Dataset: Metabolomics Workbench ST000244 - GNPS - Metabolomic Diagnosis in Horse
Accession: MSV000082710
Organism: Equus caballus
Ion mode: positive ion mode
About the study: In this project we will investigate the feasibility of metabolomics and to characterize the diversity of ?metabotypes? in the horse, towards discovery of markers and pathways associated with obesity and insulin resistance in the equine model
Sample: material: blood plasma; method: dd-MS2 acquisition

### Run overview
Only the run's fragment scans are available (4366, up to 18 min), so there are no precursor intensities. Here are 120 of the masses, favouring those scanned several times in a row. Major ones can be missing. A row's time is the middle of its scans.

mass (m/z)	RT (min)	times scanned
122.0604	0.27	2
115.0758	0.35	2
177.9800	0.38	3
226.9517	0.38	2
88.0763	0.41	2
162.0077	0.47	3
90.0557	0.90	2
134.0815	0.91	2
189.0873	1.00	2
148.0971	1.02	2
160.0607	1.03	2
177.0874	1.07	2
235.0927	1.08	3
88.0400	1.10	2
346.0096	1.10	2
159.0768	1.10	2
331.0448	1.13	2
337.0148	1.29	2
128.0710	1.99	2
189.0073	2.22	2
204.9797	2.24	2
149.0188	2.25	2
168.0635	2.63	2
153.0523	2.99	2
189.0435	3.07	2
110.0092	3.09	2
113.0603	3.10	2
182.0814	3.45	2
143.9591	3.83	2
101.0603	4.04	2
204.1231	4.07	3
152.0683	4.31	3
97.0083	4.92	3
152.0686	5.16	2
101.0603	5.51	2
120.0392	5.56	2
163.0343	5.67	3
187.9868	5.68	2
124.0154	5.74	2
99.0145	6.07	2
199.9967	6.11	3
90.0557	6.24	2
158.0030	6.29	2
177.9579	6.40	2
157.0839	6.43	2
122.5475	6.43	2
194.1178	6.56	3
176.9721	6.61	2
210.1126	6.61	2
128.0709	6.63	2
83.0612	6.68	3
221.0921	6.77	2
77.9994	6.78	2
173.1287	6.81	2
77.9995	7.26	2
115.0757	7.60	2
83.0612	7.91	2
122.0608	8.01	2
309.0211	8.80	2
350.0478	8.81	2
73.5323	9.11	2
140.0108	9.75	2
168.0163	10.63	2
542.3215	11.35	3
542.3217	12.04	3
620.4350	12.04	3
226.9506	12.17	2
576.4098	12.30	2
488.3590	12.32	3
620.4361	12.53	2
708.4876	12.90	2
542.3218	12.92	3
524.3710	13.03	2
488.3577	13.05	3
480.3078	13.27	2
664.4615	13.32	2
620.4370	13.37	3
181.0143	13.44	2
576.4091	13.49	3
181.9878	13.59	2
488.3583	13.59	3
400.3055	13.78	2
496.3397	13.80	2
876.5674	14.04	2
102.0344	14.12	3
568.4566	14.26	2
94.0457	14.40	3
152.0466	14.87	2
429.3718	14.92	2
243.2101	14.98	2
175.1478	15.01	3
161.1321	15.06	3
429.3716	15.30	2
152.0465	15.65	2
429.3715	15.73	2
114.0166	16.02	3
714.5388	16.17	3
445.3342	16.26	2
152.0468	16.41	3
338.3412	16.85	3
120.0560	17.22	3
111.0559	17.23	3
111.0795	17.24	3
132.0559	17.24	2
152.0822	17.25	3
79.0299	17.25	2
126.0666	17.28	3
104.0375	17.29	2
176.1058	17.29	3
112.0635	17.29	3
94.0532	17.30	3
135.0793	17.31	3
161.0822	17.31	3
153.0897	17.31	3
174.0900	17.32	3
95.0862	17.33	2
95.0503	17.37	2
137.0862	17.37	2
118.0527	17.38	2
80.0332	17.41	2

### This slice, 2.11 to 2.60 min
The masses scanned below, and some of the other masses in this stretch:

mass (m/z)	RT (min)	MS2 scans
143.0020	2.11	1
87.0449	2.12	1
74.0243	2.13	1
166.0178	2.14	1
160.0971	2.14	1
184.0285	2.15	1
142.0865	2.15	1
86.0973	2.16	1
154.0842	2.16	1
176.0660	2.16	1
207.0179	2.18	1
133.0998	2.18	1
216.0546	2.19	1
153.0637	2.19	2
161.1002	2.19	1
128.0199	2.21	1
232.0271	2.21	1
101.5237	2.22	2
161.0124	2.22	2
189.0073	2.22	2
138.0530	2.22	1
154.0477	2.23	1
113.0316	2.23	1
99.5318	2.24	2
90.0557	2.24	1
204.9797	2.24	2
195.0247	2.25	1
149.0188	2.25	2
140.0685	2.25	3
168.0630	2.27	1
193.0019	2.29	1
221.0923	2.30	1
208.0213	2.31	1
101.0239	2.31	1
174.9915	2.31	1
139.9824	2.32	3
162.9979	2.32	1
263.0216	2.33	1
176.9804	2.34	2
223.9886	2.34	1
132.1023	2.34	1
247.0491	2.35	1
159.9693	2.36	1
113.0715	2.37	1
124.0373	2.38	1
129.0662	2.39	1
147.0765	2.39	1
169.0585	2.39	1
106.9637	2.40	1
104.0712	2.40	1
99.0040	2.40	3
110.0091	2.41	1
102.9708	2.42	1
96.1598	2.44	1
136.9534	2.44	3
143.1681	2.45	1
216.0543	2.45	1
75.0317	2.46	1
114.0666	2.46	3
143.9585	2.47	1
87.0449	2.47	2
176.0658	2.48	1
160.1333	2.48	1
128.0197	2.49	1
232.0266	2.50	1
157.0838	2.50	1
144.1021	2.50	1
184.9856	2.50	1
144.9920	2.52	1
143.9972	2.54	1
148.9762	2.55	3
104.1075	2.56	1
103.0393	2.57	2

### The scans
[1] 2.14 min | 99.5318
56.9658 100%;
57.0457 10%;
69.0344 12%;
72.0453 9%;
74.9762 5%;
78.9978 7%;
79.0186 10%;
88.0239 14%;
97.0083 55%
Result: No confident match or formula.

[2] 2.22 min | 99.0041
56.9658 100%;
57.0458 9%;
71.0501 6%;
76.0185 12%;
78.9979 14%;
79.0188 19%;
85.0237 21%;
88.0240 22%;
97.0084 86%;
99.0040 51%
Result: Precursor loses HF to 78.9979.

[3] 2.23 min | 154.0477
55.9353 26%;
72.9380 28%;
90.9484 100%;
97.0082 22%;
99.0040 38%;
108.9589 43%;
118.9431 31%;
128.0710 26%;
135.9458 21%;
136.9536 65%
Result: No annotation.

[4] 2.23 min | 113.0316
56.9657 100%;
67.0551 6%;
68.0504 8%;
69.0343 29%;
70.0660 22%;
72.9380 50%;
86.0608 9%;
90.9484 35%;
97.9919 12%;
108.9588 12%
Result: Low-mass fragments fit 68.0504 C4H6N+, 67.0551 C5H7+.

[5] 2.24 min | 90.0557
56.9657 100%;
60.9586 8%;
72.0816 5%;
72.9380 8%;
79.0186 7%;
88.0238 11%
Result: Best ion formula, uncertain: C3H8NO2+. Some main peaks are unassigned, so the spectrum may be mixed.

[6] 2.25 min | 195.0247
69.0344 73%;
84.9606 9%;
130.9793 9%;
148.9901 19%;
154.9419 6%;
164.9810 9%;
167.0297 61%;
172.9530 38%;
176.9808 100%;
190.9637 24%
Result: Precursor loses CO to 167.0297. Low-mass fragments fit 69.0344 C4H5O+.

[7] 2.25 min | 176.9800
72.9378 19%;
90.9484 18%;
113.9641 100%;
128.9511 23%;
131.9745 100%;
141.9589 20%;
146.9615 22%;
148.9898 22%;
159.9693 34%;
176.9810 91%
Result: Likely inorganic or metal-containing ion.

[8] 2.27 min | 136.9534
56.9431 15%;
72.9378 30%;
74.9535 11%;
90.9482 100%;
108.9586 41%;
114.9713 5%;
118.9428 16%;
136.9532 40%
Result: Likely inorganic or metal-containing ion.

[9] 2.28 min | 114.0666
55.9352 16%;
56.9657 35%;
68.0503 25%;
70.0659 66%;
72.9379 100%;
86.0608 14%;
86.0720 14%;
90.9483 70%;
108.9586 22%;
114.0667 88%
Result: Best ion formula, uncertain: C4H8N3O+. This spectrum alone may not be enough to confirm it.

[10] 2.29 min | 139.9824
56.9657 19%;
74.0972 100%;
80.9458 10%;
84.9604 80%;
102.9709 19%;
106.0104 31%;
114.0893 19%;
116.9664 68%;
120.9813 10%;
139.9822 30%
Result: Likely inorganic or metal-containing ion.

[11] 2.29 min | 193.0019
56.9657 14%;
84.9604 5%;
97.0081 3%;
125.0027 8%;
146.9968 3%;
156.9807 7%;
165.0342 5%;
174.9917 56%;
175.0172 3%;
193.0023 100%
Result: Likely calcium adduct ion: CaC5H8NO3Na+.

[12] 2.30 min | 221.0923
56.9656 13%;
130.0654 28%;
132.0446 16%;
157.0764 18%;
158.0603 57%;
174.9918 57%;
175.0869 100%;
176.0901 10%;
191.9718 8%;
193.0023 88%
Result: Ion C11H13N2O3+, likely [M+H]+ of C11H12N2O3; structure open.
Candidates for C11H12N2O3 [M+H]+, with the chance of each:
Oxindolylalanine, NC(CC1C(=O)Nc2ccccc21)C(=O)O (0.14)
2-hydroxy-tryptophan, NC(Cc1c(O)[nH]c2ccccc12)C(=O)O (0.12)
none of these (0.74)
Annotated peaks:
175.0869: C10H11N2O+
158.0603: C10H8NO+
157.0764: C10H9N2+
132.0446: C8H6NO+
130.0654: C9H8N+

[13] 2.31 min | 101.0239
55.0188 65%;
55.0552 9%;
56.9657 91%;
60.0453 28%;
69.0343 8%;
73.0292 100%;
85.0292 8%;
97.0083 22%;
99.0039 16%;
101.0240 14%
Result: Composition C4H5O3+; not identified further.
Annotated peaks:
101.0240: precursor
73.0292: C3H5O2+
55.0188: C3H3O+

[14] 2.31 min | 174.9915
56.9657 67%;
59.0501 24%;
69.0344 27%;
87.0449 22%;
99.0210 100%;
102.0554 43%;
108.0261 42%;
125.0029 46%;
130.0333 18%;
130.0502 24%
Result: No annotation.

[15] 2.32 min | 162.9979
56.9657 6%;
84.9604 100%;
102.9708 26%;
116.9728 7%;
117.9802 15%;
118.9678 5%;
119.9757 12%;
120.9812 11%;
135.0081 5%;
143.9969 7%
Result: Likely inorganic or metal-containing ion.

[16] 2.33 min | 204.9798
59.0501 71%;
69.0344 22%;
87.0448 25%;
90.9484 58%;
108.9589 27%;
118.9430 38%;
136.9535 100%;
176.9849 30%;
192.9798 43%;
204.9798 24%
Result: Likely inorganic or metal-containing ion.

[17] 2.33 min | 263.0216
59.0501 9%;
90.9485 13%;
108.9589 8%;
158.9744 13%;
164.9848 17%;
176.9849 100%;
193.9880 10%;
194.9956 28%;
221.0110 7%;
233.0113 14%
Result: Likely iron adduct ion: FeC9H14NO3Na+.

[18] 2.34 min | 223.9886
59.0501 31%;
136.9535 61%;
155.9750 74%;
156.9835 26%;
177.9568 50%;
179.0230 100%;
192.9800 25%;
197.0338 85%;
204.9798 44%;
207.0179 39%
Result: Likely iron adduct ion: FeC4H11N3O2Cl+.

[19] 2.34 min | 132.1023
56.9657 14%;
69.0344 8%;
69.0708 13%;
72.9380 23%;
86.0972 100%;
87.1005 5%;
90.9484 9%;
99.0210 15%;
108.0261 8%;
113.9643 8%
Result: [M+H]+ of C6H13NO2; a weak lead is Isoleucine, CCC(C)C(N)C(=O)O or something close to it. Likely class: Carboxylic acids and derivatives.
Annotated peaks:
86.0972: C5H12N+
69.0708: C5H9+
69.0344: C4H5O+

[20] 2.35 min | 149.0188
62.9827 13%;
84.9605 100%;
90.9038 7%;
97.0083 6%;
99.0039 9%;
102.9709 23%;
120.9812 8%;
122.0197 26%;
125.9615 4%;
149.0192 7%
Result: Likely inorganic or metal-containing ion.

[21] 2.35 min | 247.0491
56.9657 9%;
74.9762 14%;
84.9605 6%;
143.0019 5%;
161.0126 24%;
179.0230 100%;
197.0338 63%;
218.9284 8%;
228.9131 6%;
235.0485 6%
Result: Likely metal adduct ion.

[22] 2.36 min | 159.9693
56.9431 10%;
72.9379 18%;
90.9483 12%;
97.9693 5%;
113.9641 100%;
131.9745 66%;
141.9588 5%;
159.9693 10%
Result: Likely inorganic or metal-containing ion.

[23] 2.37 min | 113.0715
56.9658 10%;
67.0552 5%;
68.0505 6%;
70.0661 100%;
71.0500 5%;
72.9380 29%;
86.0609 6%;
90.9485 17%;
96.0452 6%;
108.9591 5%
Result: Best ion formula, uncertain: C5H9N2O+.
Candidates for C5H8N2O [M+H]+, with the chance of each:
4,5-dimethyl-1,5-dihydroimidazol-2-one, CC1=NC(=O)NC1C (0.17)
4-methyl-3,4-dihydro-1H-pyrimidin-2-one, CC1C=CNC(=O)N1 (0.03)
none of these (0.80)
Annotated peaks:
96.0452: C5H6NO+
86.0609: C4H8NO+
71.0500: C4H7O+
70.0661: C4H8N+
68.0505: C4H6N+

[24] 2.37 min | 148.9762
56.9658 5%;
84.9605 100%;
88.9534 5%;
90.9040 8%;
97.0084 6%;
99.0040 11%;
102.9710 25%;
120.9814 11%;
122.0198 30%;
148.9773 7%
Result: Likely inorganic or metal-containing ion.

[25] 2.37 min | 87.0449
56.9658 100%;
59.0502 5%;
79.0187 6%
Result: Low-mass fragments fit 59.0502 C3H7O+.

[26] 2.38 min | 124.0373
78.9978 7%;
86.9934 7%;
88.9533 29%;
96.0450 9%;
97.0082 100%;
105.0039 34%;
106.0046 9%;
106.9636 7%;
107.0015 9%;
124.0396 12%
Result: Best ion formula, uncertain: C6H6NO2+. Some main peaks are unassigned, so the spectrum may be mixed.

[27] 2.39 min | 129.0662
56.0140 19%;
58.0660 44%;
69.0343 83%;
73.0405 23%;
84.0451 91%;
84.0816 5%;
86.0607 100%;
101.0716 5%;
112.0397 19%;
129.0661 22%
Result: 5,6-dihydro thymine, C5H8N2O2, [M+H]+, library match (level 2). SMILES CC1CN=C(O)N=C1O.
Annotated peaks:
129.0661: precursor
112.0397: C5H6NO2+
101.0716: C4H9N2O+
86.0607: C4H8NO+
84.0451: C4H6NO+
73.0405: C2H5N2O+
69.0343: C4H5O+
58.0660: C3H8N+
56.0140: C2H2NO+

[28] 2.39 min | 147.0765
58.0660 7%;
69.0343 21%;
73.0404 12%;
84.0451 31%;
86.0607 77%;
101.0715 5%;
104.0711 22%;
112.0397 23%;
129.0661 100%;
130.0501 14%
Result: C5H10N2O3, seen as [M+H]+. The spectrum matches beta-Ureidoisobutyric acid, CC(CNC(N)=O)C(=O)O (MSI level 2).
Annotated peaks:
129.0661: C5H9N2O2+
112.0397: C5H6NO2+
104.0711: C4H10NO2+
101.0715: C4H9N2O+
86.0607: C4H8NO+
84.0451: C4H6NO+
73.0404: C2H5N2O+
69.0343: C4H5O+
58.0660: C3H8N+

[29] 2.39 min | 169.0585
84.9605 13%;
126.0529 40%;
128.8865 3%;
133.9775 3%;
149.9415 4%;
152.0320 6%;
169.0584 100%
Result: Elutes with scan 28, and together they fit one molecule, C5H10N2O3, as [M+H]+ there and [M+Na]+ here. [M+Na]+ of C5H10N2O3, probably beta-Ureidoisobutyric acid, CC(CNC(N)=O)C(=O)O. Likely class: Carboxylic acids and derivatives. This ion alone may not settle the call.
Annotated peaks:
169.0584: precursor
152.0320: C5H7NNaO3+
126.0529: C4H9NNaO2+

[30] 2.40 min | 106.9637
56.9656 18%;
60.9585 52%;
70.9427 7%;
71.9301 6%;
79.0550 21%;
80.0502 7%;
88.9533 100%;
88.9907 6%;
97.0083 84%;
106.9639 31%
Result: Precursor loses H2O to 88.9533, CH2O2 to 60.9585.

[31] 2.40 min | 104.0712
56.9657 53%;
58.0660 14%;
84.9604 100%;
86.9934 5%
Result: Best ion formula, uncertain: C4H10NO2+. Possibly formed in the source. Some main peaks are unassigned, so the spectrum may be mixed.

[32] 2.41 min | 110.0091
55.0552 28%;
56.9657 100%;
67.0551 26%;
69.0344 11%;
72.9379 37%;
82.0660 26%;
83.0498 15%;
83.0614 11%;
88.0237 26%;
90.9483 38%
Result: Unassigned.

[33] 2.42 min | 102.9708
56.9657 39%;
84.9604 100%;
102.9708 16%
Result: Likely inorganic or metal-containing ion. This scan alone may not settle the call.

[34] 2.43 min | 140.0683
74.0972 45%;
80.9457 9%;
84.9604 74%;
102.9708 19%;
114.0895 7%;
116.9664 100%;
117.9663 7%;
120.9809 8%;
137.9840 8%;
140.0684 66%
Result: Best ion formula, uncertain: C5H11NNaO2+. This ion alone may not settle the call. Some main peaks are unassigned, so the spectrum may be mixed.

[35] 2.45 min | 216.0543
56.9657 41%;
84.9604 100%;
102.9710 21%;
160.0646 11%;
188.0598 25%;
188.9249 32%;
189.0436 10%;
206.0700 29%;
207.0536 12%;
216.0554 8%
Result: Likely calcium adduct ion: CaC7H14NO4+.

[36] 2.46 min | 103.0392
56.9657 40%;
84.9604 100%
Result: Ion C4H7O3+, likely [M+H]+ of C4H6O3; structure open. Some main peaks are unassigned, so the spectrum may be mixed.

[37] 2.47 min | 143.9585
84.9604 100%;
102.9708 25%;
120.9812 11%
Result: Likely inorganic or metal-containing ion.

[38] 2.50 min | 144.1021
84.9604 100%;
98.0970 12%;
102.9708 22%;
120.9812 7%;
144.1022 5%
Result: Composition C7H14NO2+; not identified further. Some main peaks are unassigned, so the spectrum may be mixed.

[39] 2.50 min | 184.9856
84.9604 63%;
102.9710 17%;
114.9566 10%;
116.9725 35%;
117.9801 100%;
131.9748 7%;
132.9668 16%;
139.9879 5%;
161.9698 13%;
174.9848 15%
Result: Likely inorganic or metal-containing ion.

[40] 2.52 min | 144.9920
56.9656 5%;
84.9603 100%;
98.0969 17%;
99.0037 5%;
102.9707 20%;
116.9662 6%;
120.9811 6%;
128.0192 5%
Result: Likely inorganic or metal-containing ion.

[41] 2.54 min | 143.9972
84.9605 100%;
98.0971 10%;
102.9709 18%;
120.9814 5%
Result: Likely inorganic or metal-containing ion.

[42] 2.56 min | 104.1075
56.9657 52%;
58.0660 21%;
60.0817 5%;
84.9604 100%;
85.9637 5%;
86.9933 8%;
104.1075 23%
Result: Best ion formula, uncertain: C5H14NO+. Some main peaks are unassigned, so the spectrum may be mixed.

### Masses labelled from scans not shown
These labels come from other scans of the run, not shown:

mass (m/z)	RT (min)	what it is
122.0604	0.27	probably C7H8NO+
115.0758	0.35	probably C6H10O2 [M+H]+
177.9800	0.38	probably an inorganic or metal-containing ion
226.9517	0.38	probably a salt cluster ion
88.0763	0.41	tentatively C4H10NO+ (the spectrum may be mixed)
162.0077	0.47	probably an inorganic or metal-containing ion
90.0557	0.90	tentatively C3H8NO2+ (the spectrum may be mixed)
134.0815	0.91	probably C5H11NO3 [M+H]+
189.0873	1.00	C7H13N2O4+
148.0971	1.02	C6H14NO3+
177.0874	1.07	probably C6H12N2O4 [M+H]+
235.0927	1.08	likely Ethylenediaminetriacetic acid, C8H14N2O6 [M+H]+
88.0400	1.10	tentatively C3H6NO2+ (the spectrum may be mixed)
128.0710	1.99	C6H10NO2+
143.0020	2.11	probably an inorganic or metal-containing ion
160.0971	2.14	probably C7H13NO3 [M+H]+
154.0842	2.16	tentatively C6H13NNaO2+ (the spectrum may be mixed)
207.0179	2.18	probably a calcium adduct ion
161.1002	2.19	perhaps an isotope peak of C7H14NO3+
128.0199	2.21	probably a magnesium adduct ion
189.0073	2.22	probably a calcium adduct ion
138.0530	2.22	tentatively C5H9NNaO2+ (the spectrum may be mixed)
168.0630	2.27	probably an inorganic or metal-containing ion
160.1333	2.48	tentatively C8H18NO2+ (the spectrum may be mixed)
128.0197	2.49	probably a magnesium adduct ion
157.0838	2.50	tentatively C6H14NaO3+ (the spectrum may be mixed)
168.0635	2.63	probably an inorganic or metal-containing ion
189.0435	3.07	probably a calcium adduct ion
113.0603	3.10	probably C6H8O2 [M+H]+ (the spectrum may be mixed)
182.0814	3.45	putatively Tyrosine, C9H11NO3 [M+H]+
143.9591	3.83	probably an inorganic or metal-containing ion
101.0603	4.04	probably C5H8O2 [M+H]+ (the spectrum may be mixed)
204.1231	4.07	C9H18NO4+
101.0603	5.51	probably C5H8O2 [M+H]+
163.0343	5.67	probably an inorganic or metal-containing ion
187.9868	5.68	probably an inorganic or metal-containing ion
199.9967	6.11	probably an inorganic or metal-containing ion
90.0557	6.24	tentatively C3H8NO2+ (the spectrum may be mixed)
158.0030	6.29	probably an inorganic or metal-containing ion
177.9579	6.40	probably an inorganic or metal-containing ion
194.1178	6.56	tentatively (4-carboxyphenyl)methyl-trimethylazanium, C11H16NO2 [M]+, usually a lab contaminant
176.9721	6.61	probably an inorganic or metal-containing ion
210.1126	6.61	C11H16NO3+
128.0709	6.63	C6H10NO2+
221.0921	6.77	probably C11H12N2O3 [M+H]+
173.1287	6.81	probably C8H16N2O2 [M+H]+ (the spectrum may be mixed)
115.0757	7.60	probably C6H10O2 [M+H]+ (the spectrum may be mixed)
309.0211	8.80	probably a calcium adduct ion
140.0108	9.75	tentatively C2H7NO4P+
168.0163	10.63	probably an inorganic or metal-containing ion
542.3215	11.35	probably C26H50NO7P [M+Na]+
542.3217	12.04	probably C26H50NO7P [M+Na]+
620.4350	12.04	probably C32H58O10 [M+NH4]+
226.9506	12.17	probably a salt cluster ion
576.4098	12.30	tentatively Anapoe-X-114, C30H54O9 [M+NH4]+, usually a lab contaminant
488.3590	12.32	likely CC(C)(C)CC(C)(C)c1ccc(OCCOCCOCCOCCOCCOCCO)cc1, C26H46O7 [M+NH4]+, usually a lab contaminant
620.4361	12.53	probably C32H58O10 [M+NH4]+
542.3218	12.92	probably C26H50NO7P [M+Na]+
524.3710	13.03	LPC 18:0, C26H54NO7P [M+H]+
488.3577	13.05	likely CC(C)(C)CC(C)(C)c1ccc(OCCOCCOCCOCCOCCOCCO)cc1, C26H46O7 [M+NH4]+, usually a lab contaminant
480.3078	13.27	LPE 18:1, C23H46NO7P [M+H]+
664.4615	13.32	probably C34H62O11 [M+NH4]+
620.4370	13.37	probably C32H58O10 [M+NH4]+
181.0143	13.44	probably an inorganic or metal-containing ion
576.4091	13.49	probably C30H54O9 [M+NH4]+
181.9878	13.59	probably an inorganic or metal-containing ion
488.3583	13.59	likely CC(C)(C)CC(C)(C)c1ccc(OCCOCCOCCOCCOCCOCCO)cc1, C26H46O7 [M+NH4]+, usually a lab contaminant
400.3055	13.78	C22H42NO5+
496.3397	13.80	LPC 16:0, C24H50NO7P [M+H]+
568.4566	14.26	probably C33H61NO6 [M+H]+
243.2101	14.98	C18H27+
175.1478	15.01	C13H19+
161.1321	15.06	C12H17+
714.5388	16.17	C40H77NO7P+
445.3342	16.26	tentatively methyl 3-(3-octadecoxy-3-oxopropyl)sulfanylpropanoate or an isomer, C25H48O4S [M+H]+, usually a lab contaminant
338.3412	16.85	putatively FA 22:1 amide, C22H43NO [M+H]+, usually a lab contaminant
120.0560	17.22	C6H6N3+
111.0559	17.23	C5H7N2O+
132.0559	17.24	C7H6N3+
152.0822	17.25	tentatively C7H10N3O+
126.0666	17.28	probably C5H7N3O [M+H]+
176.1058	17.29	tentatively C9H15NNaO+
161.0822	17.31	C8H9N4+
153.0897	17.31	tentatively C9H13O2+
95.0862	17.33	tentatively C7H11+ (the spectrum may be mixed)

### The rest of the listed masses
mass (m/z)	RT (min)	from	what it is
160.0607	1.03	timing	probably [M+H-NH3]+ of the molecule that gives 177.0874 (C6H12N2O4)
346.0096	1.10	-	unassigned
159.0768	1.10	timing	probably [M+H-H2O]+ of the molecule that gives 177.0874 (C6H12N2O4)
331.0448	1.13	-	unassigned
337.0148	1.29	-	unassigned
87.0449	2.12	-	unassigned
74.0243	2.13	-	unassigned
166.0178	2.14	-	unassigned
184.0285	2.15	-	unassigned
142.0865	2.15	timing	probably [M+H-H2O]+ of the molecule that gives 160.0971 (C7H13NO3)
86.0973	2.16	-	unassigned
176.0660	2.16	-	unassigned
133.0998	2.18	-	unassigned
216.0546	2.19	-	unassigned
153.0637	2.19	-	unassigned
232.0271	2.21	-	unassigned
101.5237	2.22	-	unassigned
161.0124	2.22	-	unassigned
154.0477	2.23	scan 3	unassigned
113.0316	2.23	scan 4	unassigned
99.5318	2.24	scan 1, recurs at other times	unassigned (perhaps background, or a peak's tail)
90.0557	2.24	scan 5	tentatively C3H8NO2+ (the spectrum may be mixed)
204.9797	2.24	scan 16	probably an inorganic or metal-containing ion
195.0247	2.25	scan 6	unassigned
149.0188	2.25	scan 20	probably an inorganic or metal-containing ion
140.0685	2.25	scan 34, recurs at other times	tentatively C5H11NNaO2+ (the spectrum may be mixed) (perhaps background, or a peak's tail)
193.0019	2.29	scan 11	probably a calcium adduct ion
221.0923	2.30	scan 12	probably C11H12N2O3 [M+H]+
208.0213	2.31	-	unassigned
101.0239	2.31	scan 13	C4H5O3+
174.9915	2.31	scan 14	unassigned
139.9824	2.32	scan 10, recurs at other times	probably an inorganic or metal-containing ion (perhaps background, or a peak's tail)
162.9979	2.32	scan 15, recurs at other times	probably an inorganic or metal-containing ion (perhaps background, or a peak's tail)
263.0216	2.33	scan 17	probably an iron adduct ion
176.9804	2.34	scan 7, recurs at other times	probably an inorganic or metal-containing ion (perhaps background, or a peak's tail)
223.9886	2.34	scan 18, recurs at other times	probably an iron adduct ion (perhaps background, or a peak's tail)
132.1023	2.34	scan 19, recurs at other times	tentatively Isoleucine or an isomer, C6H13NO2 [M+H]+ (perhaps background, or a peak's tail)
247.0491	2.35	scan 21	probably a metal adduct ion
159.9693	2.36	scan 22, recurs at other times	probably an inorganic or metal-containing ion (perhaps background, or a peak's tail)
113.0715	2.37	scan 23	tentatively C5H9N2O+
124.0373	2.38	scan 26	tentatively C6H6NO2+ (the spectrum may be mixed)
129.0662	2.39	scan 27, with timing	putatively 5,6-dihydro thymine, C5H8N2O2 [M+H]+, though it may just be [M+H-H2O]+ of the molecule that gives 147.0765 (putatively beta-Ureidoisobutyric acid)
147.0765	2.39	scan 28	putatively beta-Ureidoisobutyric acid, C5H10N2O3 [M+H]+
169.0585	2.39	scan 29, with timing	probably [M+Na]+ of the molecule that gives 147.0765 (putatively beta-Ureidoisobutyric acid)
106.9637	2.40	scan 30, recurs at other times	unassigned (perhaps background, or a peak's tail)
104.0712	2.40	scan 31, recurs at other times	tentatively C4H10NO2+ (the spectrum may be mixed) (perhaps background, or a peak's tail)
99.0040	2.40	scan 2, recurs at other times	unassigned (perhaps background, or a peak's tail)
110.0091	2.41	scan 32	unassigned
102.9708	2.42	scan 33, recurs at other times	probably an inorganic or metal-containing ion (perhaps background, or a peak's tail)
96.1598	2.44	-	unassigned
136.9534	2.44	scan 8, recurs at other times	probably an inorganic or metal-containing ion (perhaps background, or a peak's tail)
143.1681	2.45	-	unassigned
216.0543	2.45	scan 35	probably a calcium adduct ion
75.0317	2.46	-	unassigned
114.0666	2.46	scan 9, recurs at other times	tentatively C4H8N3O+ (perhaps background, or a peak's tail)
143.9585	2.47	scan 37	probably an inorganic or metal-containing ion
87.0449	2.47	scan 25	unassigned
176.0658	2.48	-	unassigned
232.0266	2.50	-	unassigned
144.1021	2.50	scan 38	probably C7H14NO2+ (the spectrum may be mixed)
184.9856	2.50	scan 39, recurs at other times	probably an inorganic or metal-containing ion (perhaps background, or a peak's tail)
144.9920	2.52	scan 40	probably an inorganic or metal-containing ion
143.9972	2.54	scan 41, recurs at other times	probably an inorganic or metal-containing ion (perhaps background, or a peak's tail)
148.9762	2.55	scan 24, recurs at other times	probably an inorganic or metal-containing ion (perhaps background, or a peak's tail)
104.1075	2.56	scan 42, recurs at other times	tentatively C5H14NO+ (the spectrum may be mixed) (perhaps background, or a peak's tail)
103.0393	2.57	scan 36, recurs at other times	probably C4H6O3 [M+H]+ (the spectrum may be mixed) (perhaps background, or a peak's tail)
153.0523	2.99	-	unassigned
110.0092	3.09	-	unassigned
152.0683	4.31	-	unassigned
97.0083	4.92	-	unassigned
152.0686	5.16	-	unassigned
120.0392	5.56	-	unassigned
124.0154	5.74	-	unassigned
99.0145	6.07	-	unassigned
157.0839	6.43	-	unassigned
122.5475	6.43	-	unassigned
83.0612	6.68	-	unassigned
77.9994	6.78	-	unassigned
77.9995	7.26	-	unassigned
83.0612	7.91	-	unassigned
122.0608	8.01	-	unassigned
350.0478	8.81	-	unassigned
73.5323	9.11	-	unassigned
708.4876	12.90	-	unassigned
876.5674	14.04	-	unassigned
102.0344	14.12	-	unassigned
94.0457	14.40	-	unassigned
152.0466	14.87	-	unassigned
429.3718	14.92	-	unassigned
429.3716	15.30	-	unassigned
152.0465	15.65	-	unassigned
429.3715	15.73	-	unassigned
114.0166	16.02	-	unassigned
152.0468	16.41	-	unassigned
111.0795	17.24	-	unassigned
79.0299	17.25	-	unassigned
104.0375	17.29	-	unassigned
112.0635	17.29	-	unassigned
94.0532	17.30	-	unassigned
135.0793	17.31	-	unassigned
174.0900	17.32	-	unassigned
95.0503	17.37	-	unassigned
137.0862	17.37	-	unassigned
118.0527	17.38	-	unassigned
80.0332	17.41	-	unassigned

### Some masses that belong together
- At 1.07 min, 3 masses probably come from one molecule, C6H12N2O4: 177.0874 [M+H]+, 159.0768 [M+H-H2O]+ and 160.0607 [M+H-NH3]+.
- At 2.14 min, 2 masses probably come from one molecule, C7H13NO3: 160.0971 [M+H]+ and 142.0865 [M+H-H2O]+.
- At 2.39 min, 2 masses probably come from one molecule, putatively beta-Ureidoisobutyric acid (C5H10N2O3): 147.0765 [M+H]+ and 169.0585 [M+Na]+.